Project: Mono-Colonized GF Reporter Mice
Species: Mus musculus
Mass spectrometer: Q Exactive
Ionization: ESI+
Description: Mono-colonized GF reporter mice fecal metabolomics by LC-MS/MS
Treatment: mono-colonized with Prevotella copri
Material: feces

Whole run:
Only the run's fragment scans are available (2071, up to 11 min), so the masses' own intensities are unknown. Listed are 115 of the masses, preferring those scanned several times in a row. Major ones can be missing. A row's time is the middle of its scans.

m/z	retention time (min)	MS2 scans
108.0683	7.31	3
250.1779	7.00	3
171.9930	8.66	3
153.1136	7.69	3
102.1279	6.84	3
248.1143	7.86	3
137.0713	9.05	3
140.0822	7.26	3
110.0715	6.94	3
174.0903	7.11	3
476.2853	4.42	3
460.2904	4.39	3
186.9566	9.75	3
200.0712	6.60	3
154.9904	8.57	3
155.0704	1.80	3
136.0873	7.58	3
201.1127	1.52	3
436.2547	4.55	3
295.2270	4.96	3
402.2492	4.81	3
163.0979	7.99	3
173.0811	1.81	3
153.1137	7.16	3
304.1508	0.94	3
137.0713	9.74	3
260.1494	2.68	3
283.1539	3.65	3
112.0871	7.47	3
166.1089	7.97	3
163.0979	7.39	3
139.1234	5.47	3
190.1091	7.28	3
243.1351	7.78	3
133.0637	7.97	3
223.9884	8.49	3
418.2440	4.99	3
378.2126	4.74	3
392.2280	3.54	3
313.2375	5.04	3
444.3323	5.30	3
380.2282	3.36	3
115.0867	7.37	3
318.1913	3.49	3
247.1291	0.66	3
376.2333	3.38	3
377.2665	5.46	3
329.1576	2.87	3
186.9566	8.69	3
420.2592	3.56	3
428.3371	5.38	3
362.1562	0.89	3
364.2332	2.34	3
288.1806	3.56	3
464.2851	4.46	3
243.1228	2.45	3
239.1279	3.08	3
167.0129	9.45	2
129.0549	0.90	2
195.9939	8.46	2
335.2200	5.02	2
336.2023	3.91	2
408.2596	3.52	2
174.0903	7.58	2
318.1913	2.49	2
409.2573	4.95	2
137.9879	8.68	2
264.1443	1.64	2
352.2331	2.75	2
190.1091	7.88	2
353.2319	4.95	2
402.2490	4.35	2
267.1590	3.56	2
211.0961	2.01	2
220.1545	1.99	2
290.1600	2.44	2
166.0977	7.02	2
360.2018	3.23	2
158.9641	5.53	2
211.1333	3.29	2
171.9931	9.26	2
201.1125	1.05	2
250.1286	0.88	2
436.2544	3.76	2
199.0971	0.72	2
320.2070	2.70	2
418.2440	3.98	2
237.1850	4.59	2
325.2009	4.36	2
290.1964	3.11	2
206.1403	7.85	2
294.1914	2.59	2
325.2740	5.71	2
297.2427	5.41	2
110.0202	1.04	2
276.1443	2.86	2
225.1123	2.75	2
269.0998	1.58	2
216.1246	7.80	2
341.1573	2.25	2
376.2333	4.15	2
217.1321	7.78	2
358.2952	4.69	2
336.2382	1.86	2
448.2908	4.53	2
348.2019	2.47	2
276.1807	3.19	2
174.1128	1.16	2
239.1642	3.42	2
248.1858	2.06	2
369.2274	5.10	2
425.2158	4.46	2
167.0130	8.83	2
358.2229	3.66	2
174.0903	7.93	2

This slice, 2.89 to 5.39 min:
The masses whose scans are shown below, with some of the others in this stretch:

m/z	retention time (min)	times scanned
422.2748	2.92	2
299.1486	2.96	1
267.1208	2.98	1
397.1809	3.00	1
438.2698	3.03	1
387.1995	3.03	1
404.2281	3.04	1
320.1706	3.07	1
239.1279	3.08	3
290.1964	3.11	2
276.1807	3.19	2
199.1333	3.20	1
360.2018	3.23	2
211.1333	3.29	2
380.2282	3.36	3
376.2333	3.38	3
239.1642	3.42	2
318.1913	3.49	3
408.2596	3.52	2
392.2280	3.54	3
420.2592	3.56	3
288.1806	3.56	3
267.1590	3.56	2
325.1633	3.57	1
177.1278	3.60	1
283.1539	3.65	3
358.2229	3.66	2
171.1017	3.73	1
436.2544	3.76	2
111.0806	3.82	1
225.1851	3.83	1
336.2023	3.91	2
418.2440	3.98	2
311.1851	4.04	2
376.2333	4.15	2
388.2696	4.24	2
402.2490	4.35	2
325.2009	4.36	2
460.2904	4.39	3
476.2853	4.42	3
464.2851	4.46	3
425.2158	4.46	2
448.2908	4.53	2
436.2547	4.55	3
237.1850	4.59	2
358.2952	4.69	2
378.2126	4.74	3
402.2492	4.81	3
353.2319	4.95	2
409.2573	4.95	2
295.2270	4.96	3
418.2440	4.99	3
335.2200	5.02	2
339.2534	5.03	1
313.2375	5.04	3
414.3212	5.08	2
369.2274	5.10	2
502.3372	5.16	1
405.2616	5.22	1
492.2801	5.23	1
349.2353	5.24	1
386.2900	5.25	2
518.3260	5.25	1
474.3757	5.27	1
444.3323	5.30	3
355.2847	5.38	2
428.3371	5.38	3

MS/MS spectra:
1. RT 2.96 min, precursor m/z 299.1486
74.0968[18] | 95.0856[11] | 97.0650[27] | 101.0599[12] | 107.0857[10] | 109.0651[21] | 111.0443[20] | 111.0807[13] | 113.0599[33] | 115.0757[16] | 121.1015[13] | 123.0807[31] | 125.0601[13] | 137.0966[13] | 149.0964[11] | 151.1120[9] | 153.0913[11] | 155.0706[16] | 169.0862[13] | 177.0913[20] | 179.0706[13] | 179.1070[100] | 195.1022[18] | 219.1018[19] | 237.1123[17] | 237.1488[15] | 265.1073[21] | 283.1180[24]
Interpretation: Precursor loses C6H10O4 to 153.0913. Fragments with one fitting formula: 113.0599 C6H9O2+, 111.0443 C6H7O2+, 109.0651 C7H9O+, 97.0650 C6H9O+, 74.0968 C4H12N+.

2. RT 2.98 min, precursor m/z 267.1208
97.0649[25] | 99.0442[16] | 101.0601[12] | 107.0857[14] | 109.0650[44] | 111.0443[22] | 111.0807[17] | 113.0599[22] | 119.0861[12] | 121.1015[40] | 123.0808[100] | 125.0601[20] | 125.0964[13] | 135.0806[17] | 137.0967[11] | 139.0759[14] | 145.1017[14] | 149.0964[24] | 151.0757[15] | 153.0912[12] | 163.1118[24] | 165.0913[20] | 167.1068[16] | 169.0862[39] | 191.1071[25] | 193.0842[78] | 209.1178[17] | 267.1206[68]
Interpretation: C12H20NaO5+; most likely C12H20O5 as [M+Na]+. No structure assigned. (p = 0.81)

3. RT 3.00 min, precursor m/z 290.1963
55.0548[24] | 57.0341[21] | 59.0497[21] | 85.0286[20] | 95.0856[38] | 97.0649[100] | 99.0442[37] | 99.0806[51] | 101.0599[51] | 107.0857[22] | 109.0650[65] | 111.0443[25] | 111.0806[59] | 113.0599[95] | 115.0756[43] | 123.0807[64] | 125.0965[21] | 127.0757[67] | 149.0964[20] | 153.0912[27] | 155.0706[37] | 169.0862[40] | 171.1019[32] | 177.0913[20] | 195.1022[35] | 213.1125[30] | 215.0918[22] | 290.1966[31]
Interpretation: C14H28NO5+; most likely C14H24O5 as [M+NH4]+. No structure assigned. A better scan would help confirm this. (p = 0.81)

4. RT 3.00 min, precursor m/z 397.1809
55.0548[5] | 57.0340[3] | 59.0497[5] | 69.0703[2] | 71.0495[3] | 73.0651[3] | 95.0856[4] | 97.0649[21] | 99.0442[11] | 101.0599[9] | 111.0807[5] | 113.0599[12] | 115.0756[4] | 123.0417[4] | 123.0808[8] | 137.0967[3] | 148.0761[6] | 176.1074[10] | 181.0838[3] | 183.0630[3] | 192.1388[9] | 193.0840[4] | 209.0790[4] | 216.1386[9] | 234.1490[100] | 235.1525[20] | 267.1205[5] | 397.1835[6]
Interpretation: Best ion formula, uncertain: C19H29N2O5S+. A better scan would help confirm this. (p = 0.70)

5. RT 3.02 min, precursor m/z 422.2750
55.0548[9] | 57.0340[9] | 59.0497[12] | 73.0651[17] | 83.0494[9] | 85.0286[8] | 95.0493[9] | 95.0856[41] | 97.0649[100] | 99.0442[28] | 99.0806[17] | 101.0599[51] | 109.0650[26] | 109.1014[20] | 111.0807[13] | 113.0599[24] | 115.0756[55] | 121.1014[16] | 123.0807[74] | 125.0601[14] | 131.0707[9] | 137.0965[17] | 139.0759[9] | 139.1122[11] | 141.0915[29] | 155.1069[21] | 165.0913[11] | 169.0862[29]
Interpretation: C20H40NO8+; most likely C20H36O8 as [M+NH4]+. No structure assigned. (p = 0.76)

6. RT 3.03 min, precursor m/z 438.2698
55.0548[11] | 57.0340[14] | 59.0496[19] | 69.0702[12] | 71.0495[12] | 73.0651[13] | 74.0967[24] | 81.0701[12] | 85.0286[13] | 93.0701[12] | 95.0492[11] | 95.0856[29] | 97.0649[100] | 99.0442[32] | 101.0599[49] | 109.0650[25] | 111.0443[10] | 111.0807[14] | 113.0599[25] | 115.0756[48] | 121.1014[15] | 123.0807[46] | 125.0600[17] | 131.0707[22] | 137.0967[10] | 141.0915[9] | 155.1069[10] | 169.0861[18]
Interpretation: Best ion formula, uncertain: C20H40NO9+. (p = 0.80)

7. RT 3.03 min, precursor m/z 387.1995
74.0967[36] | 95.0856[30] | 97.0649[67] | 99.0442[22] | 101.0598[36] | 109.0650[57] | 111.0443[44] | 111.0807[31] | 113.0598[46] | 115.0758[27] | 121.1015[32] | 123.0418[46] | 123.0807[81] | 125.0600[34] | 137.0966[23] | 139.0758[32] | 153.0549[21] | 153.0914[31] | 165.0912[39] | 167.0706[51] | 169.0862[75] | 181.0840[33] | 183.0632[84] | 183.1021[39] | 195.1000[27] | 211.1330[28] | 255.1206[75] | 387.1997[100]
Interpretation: C17H32NaO8+; most likely C17H32O8 as [M+Na]+. No structure assigned. A better scan would help confirm this. (p = 0.89)

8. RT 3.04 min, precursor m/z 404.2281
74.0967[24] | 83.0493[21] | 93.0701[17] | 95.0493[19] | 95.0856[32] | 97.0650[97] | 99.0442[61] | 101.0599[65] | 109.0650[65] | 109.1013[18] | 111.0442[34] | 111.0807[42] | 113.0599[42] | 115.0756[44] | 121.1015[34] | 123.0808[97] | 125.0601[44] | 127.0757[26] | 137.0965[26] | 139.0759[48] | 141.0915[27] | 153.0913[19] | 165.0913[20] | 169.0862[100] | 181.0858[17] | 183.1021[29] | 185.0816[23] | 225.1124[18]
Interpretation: The ion is C19H34NO8+. (p = 0.92)

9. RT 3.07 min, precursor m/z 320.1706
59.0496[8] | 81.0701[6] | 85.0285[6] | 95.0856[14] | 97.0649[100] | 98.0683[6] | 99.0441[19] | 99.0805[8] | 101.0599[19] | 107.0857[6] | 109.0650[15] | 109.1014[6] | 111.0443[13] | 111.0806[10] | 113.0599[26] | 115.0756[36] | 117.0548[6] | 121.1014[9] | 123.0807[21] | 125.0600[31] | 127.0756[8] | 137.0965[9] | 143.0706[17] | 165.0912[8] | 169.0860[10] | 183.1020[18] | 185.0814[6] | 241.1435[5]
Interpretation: C14H26NO7+; most likely C14H22O7 as [M+NH4]+. No structure assigned. (p = 0.91)

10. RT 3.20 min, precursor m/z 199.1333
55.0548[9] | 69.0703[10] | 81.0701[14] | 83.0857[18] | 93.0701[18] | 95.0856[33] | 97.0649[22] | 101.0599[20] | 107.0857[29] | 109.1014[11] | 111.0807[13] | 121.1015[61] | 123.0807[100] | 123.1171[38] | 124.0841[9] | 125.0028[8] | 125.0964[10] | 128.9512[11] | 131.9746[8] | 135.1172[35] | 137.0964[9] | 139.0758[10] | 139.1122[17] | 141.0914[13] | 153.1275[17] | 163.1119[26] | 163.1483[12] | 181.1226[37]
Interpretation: The ion is C11H19O3+. (p = 1.00)

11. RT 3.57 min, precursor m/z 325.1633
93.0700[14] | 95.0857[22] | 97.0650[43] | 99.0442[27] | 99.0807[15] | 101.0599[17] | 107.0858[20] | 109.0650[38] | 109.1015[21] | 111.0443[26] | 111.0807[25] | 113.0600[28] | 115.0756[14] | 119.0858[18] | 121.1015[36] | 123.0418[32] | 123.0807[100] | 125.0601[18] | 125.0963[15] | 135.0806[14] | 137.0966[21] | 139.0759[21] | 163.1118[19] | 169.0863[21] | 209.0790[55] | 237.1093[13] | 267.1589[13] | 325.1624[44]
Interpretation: The ion is C17H25O6+. May be an in-source fragment. (p = 0.95)

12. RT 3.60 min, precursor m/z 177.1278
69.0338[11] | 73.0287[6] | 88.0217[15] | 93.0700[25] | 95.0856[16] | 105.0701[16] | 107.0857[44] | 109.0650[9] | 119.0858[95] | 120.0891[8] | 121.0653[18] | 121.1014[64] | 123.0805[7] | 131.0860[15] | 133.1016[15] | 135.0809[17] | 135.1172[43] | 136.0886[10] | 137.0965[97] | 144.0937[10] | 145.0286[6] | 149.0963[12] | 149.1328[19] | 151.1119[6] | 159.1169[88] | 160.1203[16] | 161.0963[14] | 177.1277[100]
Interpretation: The ion is C12H17O+. (p = 1.00)

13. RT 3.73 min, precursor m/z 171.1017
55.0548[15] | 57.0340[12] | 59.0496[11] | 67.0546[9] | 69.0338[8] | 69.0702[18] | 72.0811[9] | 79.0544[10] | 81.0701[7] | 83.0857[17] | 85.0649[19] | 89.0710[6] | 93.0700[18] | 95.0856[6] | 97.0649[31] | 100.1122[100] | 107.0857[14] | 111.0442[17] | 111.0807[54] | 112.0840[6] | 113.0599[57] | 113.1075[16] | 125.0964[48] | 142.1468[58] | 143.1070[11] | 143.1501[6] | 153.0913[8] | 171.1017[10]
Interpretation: Precursor loses CO to 143.1070, CH2O2 to 125.0964, C2H4O2 to 111.0807, CH2O2 + H2O to 107.0857. C9H15O3+; most likely C9H14O3 as [M+H]+. No structure assigned. (p = 0.74)

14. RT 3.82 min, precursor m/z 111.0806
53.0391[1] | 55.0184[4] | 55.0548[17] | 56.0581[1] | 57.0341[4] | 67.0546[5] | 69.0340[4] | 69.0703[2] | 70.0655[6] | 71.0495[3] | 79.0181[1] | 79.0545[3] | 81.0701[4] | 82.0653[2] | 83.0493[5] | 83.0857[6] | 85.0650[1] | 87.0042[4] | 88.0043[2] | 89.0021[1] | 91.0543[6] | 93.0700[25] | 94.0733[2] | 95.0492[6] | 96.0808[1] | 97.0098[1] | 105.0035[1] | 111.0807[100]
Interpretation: The ion is best explained as C7H11O+.

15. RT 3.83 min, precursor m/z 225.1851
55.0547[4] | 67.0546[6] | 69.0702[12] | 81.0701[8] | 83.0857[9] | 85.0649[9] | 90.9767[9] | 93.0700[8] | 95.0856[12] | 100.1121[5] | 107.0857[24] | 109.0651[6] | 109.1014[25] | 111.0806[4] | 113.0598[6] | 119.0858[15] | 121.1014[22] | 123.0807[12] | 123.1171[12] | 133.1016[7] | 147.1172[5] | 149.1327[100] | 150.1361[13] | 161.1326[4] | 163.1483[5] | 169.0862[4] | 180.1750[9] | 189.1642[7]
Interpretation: C14H25O2+; most likely C14H24O2 as [M+H]+. No structure assigned. (p = 0.90)

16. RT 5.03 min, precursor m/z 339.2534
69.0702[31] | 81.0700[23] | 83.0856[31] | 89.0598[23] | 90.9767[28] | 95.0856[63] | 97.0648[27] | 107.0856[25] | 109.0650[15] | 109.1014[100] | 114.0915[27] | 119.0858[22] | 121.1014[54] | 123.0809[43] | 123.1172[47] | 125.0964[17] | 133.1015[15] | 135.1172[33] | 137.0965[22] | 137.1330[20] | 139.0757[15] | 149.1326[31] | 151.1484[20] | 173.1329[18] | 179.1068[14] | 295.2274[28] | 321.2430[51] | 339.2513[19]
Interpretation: Precursor loses H2O to 321.2430. C20H35O4+; most likely C20H34O4 as [M+H]+. No structure assigned. (p = 0.79)

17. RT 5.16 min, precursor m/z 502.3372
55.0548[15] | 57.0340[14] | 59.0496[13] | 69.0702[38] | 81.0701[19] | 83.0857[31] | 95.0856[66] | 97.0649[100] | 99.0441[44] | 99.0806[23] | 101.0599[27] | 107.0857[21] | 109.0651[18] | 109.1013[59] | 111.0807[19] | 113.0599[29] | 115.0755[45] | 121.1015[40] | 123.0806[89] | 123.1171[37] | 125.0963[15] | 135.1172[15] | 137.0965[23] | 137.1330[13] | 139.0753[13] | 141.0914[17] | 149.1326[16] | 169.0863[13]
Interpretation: C26H48NO8+; most likely C26H44O8 as [M+NH4]+. No structure assigned. (p = 0.84)

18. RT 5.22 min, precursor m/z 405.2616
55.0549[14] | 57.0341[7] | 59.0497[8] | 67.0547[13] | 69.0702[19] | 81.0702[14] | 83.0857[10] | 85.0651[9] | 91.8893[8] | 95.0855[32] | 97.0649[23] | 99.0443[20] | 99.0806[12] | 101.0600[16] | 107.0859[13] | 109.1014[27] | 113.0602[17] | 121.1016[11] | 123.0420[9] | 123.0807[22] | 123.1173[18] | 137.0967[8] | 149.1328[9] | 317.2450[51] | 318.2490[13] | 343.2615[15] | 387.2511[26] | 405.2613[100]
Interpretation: Precursor loses H2O to 387.2511. C22H38NaO5+; most likely C22H38O5 as [M+Na]+. No structure assigned. (p = 0.89)

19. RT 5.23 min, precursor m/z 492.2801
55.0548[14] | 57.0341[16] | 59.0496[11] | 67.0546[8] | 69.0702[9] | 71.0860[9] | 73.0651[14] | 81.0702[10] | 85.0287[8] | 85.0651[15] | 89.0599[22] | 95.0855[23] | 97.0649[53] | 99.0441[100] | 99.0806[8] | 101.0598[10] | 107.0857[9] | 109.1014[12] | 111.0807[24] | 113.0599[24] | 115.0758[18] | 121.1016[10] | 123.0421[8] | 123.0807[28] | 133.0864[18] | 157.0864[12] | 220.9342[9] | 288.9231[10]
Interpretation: Best ion formula, uncertain: C23H42NO10+. (p = 0.77)

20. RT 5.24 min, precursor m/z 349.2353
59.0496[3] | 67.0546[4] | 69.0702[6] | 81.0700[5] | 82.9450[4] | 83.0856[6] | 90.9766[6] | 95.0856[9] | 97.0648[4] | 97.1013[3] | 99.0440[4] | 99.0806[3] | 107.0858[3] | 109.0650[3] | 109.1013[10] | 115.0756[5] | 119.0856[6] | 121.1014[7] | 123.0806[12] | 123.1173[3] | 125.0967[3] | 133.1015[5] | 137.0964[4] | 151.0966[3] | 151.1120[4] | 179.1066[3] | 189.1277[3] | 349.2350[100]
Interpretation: C19H34NaO4+; most likely C19H34O4 as [M+Na]+. No structure assigned. This ion alone may not settle the call. (p = 0.77)

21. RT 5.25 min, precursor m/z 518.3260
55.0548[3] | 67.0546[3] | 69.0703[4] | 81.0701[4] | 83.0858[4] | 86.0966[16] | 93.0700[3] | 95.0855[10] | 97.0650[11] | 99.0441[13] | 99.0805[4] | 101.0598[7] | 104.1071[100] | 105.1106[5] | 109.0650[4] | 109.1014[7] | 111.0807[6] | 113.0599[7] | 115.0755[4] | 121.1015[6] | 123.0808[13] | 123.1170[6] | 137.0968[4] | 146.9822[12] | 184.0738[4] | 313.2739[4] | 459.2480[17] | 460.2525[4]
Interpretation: Fragments with one fitting formula: 104.1071 C5H14NO+, 99.0441 C5H7O2+, 97.0650 C6H9O+, 95.0855 C7H11+, 86.0966 C5H12N+. Often a marker: 104.1071 (choline); isomers are possible. Tentative formulas, best first: C33H44NO4+, score 0.13.

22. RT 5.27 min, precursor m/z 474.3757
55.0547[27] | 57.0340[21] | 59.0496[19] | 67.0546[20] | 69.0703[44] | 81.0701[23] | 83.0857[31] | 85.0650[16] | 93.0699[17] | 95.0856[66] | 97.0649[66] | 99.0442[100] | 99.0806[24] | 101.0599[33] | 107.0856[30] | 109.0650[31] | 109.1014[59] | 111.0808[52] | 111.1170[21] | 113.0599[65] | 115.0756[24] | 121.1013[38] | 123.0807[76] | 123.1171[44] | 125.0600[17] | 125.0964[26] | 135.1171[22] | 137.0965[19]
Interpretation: Fragments with one fitting formula: 113.0599 C6H9O2+, 109.1014 C8H13+, 99.0442 C5H7O2+, 97.0649 C6H9O+, 95.0856 C7H11+.

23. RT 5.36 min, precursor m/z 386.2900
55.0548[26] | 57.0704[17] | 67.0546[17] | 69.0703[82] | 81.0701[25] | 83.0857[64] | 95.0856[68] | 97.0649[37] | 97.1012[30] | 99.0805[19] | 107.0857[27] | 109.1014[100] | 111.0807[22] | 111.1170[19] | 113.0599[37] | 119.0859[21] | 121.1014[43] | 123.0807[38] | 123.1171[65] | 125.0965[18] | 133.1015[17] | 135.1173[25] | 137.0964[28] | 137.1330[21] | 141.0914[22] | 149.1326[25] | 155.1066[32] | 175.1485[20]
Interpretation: C21H40NO5+; most likely C21H36O5 as [M+NH4]+. No structure assigned. (p = 0.72).
Structure candidates for C21H36O5 [M+NH4]+, most likely first: CCC1OC(=O)C(C)C(O)C(C)C(O)C(C)CC(C)C(=O)C(C)=CC1C: 16% | not listed: 84%

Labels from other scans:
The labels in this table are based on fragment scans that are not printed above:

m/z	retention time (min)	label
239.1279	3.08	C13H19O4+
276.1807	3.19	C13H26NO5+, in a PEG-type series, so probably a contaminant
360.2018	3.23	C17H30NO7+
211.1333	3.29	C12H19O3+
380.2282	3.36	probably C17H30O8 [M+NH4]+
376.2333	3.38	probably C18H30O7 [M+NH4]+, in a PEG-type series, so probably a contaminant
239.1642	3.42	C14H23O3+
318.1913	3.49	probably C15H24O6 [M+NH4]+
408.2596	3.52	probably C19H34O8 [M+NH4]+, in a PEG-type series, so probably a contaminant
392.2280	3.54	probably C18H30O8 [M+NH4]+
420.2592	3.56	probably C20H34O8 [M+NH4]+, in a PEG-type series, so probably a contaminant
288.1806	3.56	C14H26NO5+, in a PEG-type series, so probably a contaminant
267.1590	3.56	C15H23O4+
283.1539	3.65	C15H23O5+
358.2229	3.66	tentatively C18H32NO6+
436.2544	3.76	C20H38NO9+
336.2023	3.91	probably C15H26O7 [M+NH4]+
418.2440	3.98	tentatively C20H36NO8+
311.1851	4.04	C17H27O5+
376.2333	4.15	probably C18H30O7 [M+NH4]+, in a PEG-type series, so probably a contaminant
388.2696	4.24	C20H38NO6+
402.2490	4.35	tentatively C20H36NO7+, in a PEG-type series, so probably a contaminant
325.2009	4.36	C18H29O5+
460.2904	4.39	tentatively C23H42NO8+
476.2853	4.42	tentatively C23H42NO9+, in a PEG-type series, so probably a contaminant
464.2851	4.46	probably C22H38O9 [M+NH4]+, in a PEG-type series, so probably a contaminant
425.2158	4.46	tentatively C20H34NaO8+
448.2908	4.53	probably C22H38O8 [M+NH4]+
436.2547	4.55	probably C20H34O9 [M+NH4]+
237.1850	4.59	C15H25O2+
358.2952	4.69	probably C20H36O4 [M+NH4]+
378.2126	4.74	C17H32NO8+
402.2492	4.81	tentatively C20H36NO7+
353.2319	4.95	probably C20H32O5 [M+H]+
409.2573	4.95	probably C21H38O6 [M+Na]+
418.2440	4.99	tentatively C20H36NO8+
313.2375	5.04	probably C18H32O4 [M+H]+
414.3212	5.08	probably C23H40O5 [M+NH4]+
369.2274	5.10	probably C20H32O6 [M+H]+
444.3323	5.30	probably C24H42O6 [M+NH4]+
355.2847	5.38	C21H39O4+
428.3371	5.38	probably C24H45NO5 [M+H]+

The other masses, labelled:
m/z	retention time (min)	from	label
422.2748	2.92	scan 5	probably C20H36O8 [M+NH4]+
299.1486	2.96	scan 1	no label
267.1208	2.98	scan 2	probably C12H20O5 [M+Na]+
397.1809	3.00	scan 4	tentatively C19H29N2O5S+
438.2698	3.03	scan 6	tentatively C20H40NO9+
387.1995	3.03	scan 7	probably C17H32O8 [M+Na]+
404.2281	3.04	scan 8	C19H34NO8+
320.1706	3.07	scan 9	probably C14H22O7 [M+NH4]+
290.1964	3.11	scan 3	probably C14H24O5 [M+NH4]+
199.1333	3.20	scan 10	C11H19O3+
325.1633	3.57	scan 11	probably C17H25O6+
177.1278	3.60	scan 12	C12H17O+
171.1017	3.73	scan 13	probably C9H14O3 [M+H]+
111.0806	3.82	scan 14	C7H11O+
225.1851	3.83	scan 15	probably C14H24O2 [M+H]+
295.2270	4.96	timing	probably [M+H-H2O]+ of the molecule that gives 313.2375 (C18H32O4)
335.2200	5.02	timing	probably [M+Na]+ of the molecule that gives 313.2375 (C18H32O4)
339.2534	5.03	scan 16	probably C20H34O4 [M+H]+
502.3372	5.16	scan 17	probably C26H44O8 [M+NH4]+
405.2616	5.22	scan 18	probably C22H38O5 [M+Na]+
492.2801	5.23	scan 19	tentatively C23H42NO10+
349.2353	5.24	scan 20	probably C19H34O4 [M+Na]+
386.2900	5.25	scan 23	probably C21H36O5 [M+NH4]+
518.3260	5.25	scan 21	no label
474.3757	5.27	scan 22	no label

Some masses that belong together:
- At 5.04 min, 3 masses probably come from one molecule, C18H32O4: 313.2375 [M+H]+, 335.2200 [M+Na]+ and 295.2270 [M+H-H2O]+.